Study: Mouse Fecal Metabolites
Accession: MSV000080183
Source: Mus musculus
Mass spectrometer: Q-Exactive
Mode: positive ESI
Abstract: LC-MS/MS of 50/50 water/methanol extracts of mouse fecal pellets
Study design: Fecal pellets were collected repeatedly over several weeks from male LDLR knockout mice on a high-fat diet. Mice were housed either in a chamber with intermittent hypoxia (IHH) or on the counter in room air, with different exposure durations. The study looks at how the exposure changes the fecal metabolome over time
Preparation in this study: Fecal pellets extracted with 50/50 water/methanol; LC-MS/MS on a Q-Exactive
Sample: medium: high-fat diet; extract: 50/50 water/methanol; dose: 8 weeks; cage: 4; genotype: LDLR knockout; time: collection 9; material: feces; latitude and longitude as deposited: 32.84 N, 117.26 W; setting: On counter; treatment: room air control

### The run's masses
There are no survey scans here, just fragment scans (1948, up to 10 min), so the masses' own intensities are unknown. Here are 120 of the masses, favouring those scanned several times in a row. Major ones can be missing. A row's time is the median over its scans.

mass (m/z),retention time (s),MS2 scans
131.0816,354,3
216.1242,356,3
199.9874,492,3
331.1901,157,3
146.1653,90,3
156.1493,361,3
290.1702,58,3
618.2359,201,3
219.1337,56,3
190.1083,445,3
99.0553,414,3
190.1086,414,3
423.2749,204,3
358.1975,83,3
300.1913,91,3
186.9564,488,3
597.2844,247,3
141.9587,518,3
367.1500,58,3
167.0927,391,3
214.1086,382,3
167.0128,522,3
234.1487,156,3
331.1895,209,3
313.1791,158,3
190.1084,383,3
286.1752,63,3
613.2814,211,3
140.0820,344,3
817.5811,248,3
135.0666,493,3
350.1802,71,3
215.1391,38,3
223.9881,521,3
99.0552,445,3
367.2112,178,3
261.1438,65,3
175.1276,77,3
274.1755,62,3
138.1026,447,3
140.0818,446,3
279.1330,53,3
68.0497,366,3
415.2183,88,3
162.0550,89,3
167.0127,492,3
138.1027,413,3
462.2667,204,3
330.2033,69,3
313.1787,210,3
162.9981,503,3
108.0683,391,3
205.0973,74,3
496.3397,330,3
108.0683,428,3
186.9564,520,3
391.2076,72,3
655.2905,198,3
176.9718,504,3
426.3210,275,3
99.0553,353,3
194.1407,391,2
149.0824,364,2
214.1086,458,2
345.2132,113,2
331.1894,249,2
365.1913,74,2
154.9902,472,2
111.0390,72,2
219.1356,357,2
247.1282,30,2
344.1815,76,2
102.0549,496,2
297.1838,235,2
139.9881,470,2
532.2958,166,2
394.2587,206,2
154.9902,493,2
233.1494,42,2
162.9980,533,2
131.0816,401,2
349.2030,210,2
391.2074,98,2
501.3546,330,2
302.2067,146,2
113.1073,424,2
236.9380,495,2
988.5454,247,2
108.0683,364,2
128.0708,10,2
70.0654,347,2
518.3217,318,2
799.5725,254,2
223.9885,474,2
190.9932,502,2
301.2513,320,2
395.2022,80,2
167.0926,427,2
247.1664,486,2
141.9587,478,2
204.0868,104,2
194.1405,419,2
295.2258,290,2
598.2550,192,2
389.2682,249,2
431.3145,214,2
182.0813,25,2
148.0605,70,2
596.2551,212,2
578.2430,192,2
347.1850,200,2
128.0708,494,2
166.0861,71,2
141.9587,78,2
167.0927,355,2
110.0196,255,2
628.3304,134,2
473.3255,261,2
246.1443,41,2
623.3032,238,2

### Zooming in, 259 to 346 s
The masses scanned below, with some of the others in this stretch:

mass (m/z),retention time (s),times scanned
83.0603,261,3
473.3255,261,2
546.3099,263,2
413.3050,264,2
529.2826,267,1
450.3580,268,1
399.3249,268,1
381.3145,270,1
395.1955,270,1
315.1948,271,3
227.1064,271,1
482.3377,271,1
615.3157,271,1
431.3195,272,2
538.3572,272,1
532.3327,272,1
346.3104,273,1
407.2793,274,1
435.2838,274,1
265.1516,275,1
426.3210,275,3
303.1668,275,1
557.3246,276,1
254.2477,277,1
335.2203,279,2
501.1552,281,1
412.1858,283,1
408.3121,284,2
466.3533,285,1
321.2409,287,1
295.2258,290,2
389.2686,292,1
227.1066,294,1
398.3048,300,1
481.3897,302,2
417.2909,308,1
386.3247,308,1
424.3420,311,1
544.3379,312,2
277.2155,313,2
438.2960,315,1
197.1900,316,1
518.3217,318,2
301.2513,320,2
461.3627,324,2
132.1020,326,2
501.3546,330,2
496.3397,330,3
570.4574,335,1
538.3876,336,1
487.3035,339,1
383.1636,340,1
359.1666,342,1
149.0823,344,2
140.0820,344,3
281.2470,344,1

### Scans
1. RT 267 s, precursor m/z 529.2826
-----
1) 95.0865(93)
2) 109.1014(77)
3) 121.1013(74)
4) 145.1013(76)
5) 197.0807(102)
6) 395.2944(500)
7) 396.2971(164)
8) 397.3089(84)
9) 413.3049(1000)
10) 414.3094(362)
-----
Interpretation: The ion is C27H45O8S+.

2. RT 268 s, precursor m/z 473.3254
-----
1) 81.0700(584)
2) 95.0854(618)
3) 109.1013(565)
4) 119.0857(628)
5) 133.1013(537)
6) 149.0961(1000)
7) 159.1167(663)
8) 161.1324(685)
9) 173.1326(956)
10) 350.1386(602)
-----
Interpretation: C29H45O5+; most likely C29H44O5 as [M+H]+. No structure assigned.
Peak assignments:
81.0700: C6H9+
95.0854: C7H11+
109.1013: C8H13+
119.0857: C9H11+
133.1013: C10H13+
149.0961: C10H13O+
159.1167: C12H15+
161.1324: C12H17+
173.1326: C13H17+

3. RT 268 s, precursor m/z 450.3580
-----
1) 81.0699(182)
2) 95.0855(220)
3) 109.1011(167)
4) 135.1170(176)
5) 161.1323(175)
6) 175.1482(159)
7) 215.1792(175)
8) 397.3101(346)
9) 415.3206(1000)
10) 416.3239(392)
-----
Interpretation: C27H48NO4+; most likely C27H44O4 as [M+NH4]+. No structure assigned.
Peak assignments:
81.0699: C6H9+
95.0855: C7H11+
109.1011: C8H13+
135.1170: C10H15+
161.1323: C12H17+
175.1482: C13H19+
215.1792: C16H23+
397.3101: C27H41O2+ (2 H2O + NH3 lost)
415.3206: C27H43O3+ (H2O + NH3 lost)

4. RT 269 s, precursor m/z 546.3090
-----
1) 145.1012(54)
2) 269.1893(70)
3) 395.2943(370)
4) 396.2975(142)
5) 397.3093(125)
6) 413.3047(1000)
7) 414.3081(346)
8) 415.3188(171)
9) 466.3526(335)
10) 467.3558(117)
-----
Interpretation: Best ion formula, uncertain: C27H48NO8S+. This scan alone may not settle the call.

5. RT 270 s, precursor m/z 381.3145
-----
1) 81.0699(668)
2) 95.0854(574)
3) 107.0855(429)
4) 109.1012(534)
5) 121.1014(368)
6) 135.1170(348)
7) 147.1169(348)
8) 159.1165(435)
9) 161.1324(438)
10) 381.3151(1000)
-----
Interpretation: C27H41O+; most likely C27H44O3 as [M+H-2H2O]+. No structure assigned. Class: Steroids and steroid derivatives.
Ranked candidates:
CC(CCC(=O)C(C)(C)OO)C1CCC2C3CC=C4CCCCC4(C)C3CCC12C as [M+H-2H2O]+ 9%
24-keto-25dehydrocholesterol, C=C(C)C(=O)CCC(C)C1CCC2C3CC=C4CC(O)CCC4(C)C3CCC12C as [M+H-H2O]+ 9%
CC(C=O)=CCCC(C)C1CCC2C3CC=C4CC(O)CCC4(C)C3CCC12C as [M+H-H2O]+ 8%
CC(CCCC(C)C1CCC2C3CC=C4CCCCC4(C)C3CCC12C)C(=O)OO as [M+H-2H2O]+ 6%
C=C(C)C(CCC(C)C1CCC2C3CC=C4CC(O)CCC4(C)C3CCC12C)OO as [M+H-2H2O]+ 6%
not listed 62%
Peak assignments:
81.0699: C6H9+
95.0854: C7H11+
107.0855: C8H11+
109.1012: C8H13+
121.1014: C9H13+
135.1170: C10H15+
147.1169: C11H15+
159.1165: C12H15+
161.1324: C12H17+
381.3151: C27H41O+ (precursor)

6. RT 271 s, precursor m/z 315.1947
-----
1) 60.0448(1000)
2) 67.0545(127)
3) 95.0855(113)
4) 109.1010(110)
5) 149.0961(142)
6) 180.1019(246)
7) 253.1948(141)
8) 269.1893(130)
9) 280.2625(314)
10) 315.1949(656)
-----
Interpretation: Best ion formula, uncertain: C18H28NaO3+.

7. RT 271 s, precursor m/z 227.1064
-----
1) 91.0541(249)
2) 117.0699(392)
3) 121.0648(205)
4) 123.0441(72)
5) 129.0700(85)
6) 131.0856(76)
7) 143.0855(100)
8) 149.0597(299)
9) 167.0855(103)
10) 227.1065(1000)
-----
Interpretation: [M+H]+ of C15H14O2; best candidate, uncertain: Pinosylvin methyl ether, COc1cc(O)cc(C=Cc2ccccc2)c1. Class: Stilbenes.
Ranked candidates for C15H14O2 [M+H]+:
Pinosylvin methyl ether, COc1cc(O)cc(C=Cc2ccccc2)c1 65%
C=C1C(OC)=CC(=O)C1C=Cc1ccccc1 4%
5-methoxy-2-[(E)-2-phenylethenyl]phenol, COc1ccc(C=Cc2ccccc2)c(O)c1 3%
not listed 28%
Peak assignments:
91.0541: C7H7+ (C8H8O2 lost)
117.0699: C9H9+ (C6H6O2 lost)
121.0648: C8H9O+ (C7H6O lost)
123.0441: C7H7O2+ (C8H8 lost)
129.0700: C10H9+ (C5H6O2 lost)
131.0856: C10H11+ (C5H4O2 lost)
143.0855: C11H11+ (C4H4O2 lost)
149.0597: C9H9O2+ (C6H6 lost)
167.0855: C13H11+ (C2H4O2 lost)
227.1065: C15H15O2+ (precursor)

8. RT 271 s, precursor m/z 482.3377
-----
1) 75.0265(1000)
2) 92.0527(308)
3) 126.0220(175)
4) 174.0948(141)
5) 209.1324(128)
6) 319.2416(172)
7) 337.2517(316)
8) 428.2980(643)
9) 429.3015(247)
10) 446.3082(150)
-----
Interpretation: Formula: undetermined. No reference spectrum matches.

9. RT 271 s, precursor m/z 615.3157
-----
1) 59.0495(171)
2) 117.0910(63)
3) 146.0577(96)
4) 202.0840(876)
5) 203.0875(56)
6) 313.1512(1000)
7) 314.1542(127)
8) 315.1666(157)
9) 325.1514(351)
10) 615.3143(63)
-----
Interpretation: [M+Na]+ of C33H44N4O6; best candidate, uncertain: Urobilinogen, CCC1=C(C)C(Cc2[nH]c(Cc3[nH]c(CC4NC(=O)C(C)=C4CC)c(C)c3CCC(=O)O)c(CCC(=O)O)c2C)NC1=O.
Ranked candidates for C33H44N4O6 [M+Na]+:
Urobilinogen, CCC1=C(C)C(Cc2[nH]c(Cc3[nH]c(CC4NC(=O)C(C)=C4CC)c(C)c3CCC(=O)O)c(CCC(=O)O)c2C)NC1=O 56%
CCC1=C(C)C(Cc2[nH]c(Cc3[nH]c(CC4NC(=O)C(CC)=C4C)c(C)c3CCC(=O)O)c(CCC(=O)O)c2C)NC1=O 16%
not listed 28%
Peak assignments:
59.0495: C3H7O+
117.0910: C6H13O2+
146.0577: C7H9NNaO+
202.0840: C10H13NNaO2+
615.3143: C33H44N4NaO6+ (precursor)

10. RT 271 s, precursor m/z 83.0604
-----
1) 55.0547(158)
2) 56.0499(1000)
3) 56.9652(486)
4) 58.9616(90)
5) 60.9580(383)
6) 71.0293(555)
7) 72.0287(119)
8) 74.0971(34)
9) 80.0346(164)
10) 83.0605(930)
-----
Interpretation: The ion is C4H7N2+. This scan alone may not settle the call.

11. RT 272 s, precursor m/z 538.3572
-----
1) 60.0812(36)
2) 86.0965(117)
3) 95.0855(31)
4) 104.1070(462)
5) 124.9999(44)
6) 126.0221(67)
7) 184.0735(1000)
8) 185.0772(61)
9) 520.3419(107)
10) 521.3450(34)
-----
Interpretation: By mass alone: 104.1070 C5H14NO+, 86.0965 C5H12N+. Commonly read as 104.1070 (choline), though other structures fit. Formula candidates: C30H52NO5S+, score 0.09. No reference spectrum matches.

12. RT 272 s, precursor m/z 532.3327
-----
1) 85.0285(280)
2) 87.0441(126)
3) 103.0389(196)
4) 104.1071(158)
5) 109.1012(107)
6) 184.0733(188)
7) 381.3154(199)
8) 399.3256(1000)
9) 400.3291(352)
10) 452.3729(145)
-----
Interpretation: By mass alone: 109.1012 C8H13+, 104.1071 C5H14NO+, 103.0389 C4H7O3+, 87.0441 C4H7O2+, 85.0285 C4H5O2+. Commonly read as 104.1071 (choline), though other structures fit. Formula: undetermined. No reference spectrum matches.

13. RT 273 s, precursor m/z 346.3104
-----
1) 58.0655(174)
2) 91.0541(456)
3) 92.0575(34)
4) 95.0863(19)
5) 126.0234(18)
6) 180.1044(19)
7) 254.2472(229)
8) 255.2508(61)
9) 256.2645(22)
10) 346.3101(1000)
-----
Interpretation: [M]+ of C23H40NO; a weak lead is CC(=O)CCCCCCCCCCCC[N+](C)(C)Cc1ccccc1 or something close to it.
Peak assignments:
58.0655: C3H8N+
91.0541: C7H7+
95.0863: C7H11+
254.2472: C16H32NO+ (C7H8 lost)
256.2645: C16H34NO+ (C7H6 lost)
346.3101: C23H40NO+ (precursor)

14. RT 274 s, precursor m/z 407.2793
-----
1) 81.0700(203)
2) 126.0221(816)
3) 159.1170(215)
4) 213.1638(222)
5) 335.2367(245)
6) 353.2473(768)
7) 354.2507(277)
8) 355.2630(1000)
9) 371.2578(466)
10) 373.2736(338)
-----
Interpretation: The ion is C24H39O5+. Class: Steroids and steroid derivatives.
Peak assignments:
81.0700: C6H9+
159.1170: C12H15+
213.1638: C16H21+ (C8H18O5 lost)
335.2367: C24H31O+
353.2473: C24H33O2+ (3 H2O lost)
371.2578: C24H35O3+ (2 H2O lost)

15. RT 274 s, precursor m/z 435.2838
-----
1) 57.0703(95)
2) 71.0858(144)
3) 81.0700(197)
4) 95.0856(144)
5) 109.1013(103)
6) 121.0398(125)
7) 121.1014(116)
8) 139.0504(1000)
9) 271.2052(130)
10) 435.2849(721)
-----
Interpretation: C24H39N2O5+; most likely C24H38N2O5 as [M+H]+. No structure assigned. This scan alone may not settle the call.
Peak assignments:
57.0703: C4H9+
71.0858: C5H11+
81.0700: C6H9+
95.0856: C7H11+
109.1013: C8H13+
121.0398: C6H5N2O+
121.1014: C9H13+
139.0504: C6H7N2O2+
271.2052: C19H27O+ (C5H12N2O4 lost)
435.2849: C24H39N2O5+ (precursor)

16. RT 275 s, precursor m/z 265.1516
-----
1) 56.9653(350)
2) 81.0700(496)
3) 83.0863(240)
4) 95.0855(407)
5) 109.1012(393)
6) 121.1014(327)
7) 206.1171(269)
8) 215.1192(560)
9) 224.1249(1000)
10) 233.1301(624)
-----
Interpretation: By mass alone: 121.1014 C9H13+, 109.1012 C8H13+, 95.0855 C7H11+, 83.0863 C6H11+, 81.0700 C6H9+. Formula: undetermined. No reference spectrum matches.

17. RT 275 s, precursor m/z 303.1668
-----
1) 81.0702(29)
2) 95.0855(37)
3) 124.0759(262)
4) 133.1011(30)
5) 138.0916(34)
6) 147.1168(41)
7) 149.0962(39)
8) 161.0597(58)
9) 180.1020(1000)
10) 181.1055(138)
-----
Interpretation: C17H23N2O3+; most likely C17H22N2O3 as [M+H]+. No structure assigned.
Peak assignments:
124.0759: C7H10NO+ (C10H13NO2 lost)
147.1168: C11H15+ (C6H8N2O3 lost)
161.0597: C10H9O2+ (C7H14N2O lost)
180.1020: C10H14NO2+ (C7H9NO lost)

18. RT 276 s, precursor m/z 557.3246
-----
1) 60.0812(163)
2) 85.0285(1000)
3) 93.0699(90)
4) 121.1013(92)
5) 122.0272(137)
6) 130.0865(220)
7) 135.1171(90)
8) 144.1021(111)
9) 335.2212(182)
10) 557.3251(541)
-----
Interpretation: By mass alone: 135.1171 C10H15+, 121.1013 C9H13+, 93.0699 C7H9+, 85.0285 C4H5O2+, 60.0812 C3H10N+. Commonly read as 85.0285 (the acylcarnitine marker), though other structures fit. Formula: undetermined. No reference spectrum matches.

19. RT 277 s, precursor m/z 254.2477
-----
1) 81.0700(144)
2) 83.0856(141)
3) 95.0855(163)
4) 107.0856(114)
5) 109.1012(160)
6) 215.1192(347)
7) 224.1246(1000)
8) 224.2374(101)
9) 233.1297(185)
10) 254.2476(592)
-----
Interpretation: Best ion formula, uncertain: C16H32NO+. Possibly formed in the source. Some main peaks are unassigned, so the spectrum may be mixed.

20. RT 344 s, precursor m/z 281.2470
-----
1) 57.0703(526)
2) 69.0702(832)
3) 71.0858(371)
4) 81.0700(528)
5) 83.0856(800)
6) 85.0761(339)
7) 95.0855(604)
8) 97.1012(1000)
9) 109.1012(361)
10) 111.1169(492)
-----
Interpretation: By mass alone: 111.1169 C8H15+, 109.1012 C8H13+, 97.1012 C7H13+, 95.0855 C7H11+, 83.0856 C6H11+, 81.0700 C6H9+, 71.0858 C5H11+, 69.0702 C5H9+, 57.0703 C4H9+. Formula: undetermined. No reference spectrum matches.

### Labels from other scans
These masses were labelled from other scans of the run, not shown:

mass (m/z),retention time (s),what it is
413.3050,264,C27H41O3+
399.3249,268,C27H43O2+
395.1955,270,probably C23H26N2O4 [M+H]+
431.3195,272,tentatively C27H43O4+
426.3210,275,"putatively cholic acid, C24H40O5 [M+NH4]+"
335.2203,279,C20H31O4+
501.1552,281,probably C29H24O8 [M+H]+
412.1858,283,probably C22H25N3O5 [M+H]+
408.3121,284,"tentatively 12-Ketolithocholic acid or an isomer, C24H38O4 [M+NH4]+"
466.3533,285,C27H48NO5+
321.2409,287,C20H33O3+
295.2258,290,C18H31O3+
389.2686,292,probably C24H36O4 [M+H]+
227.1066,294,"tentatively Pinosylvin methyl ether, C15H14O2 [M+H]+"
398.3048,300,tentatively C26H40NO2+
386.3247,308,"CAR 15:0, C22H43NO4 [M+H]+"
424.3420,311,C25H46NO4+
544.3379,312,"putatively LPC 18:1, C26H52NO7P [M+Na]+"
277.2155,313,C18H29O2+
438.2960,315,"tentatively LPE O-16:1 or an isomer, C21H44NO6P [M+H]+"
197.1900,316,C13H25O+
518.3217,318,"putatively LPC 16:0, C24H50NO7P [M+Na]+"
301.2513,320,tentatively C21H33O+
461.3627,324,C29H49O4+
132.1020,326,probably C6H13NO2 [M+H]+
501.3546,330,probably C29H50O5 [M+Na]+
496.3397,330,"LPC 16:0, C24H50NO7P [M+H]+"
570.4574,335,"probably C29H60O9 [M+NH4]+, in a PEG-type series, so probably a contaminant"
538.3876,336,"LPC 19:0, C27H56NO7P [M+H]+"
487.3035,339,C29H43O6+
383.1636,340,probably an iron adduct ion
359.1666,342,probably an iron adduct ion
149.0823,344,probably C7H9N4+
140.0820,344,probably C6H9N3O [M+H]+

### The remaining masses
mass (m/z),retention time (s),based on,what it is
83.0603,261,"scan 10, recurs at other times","probably C4H7N2+ (perhaps background, or a peak's tail)"
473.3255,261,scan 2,probably C29H44O5 [M+H]+
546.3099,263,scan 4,tentatively C27H48NO8S+
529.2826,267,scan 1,probably C27H45O8S+
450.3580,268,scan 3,probably C27H44O4 [M+NH4]+
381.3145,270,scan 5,probably C27H44O3 [M+H-2H2O]+
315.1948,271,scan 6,tentatively C18H28NaO3+
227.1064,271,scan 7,"tentatively Pinosylvin methyl ether, C15H14O2 [M+H]+"
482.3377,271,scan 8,not assigned
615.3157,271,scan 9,"tentatively Urobilinogen, C33H44N4O6 [M+Na]+"
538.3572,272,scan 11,not assigned
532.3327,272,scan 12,not assigned
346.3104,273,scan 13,"tentatively CC(=O)CCCCCCCCCCCC[N+](C)(C)Cc1ccccc1 or an isomer, C23H40NO [M]+, usually a lab contaminant"
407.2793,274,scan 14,C24H39O5+
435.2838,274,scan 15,probably C24H38N2O5 [M+H]+
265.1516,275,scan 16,not assigned
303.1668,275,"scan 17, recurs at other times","probably C17H22N2O3 [M+H]+ (perhaps background, or a peak's tail)"
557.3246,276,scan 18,not assigned
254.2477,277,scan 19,tentatively C16H32NO+ (the spectrum may be mixed)
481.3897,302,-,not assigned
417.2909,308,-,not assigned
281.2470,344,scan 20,not assigned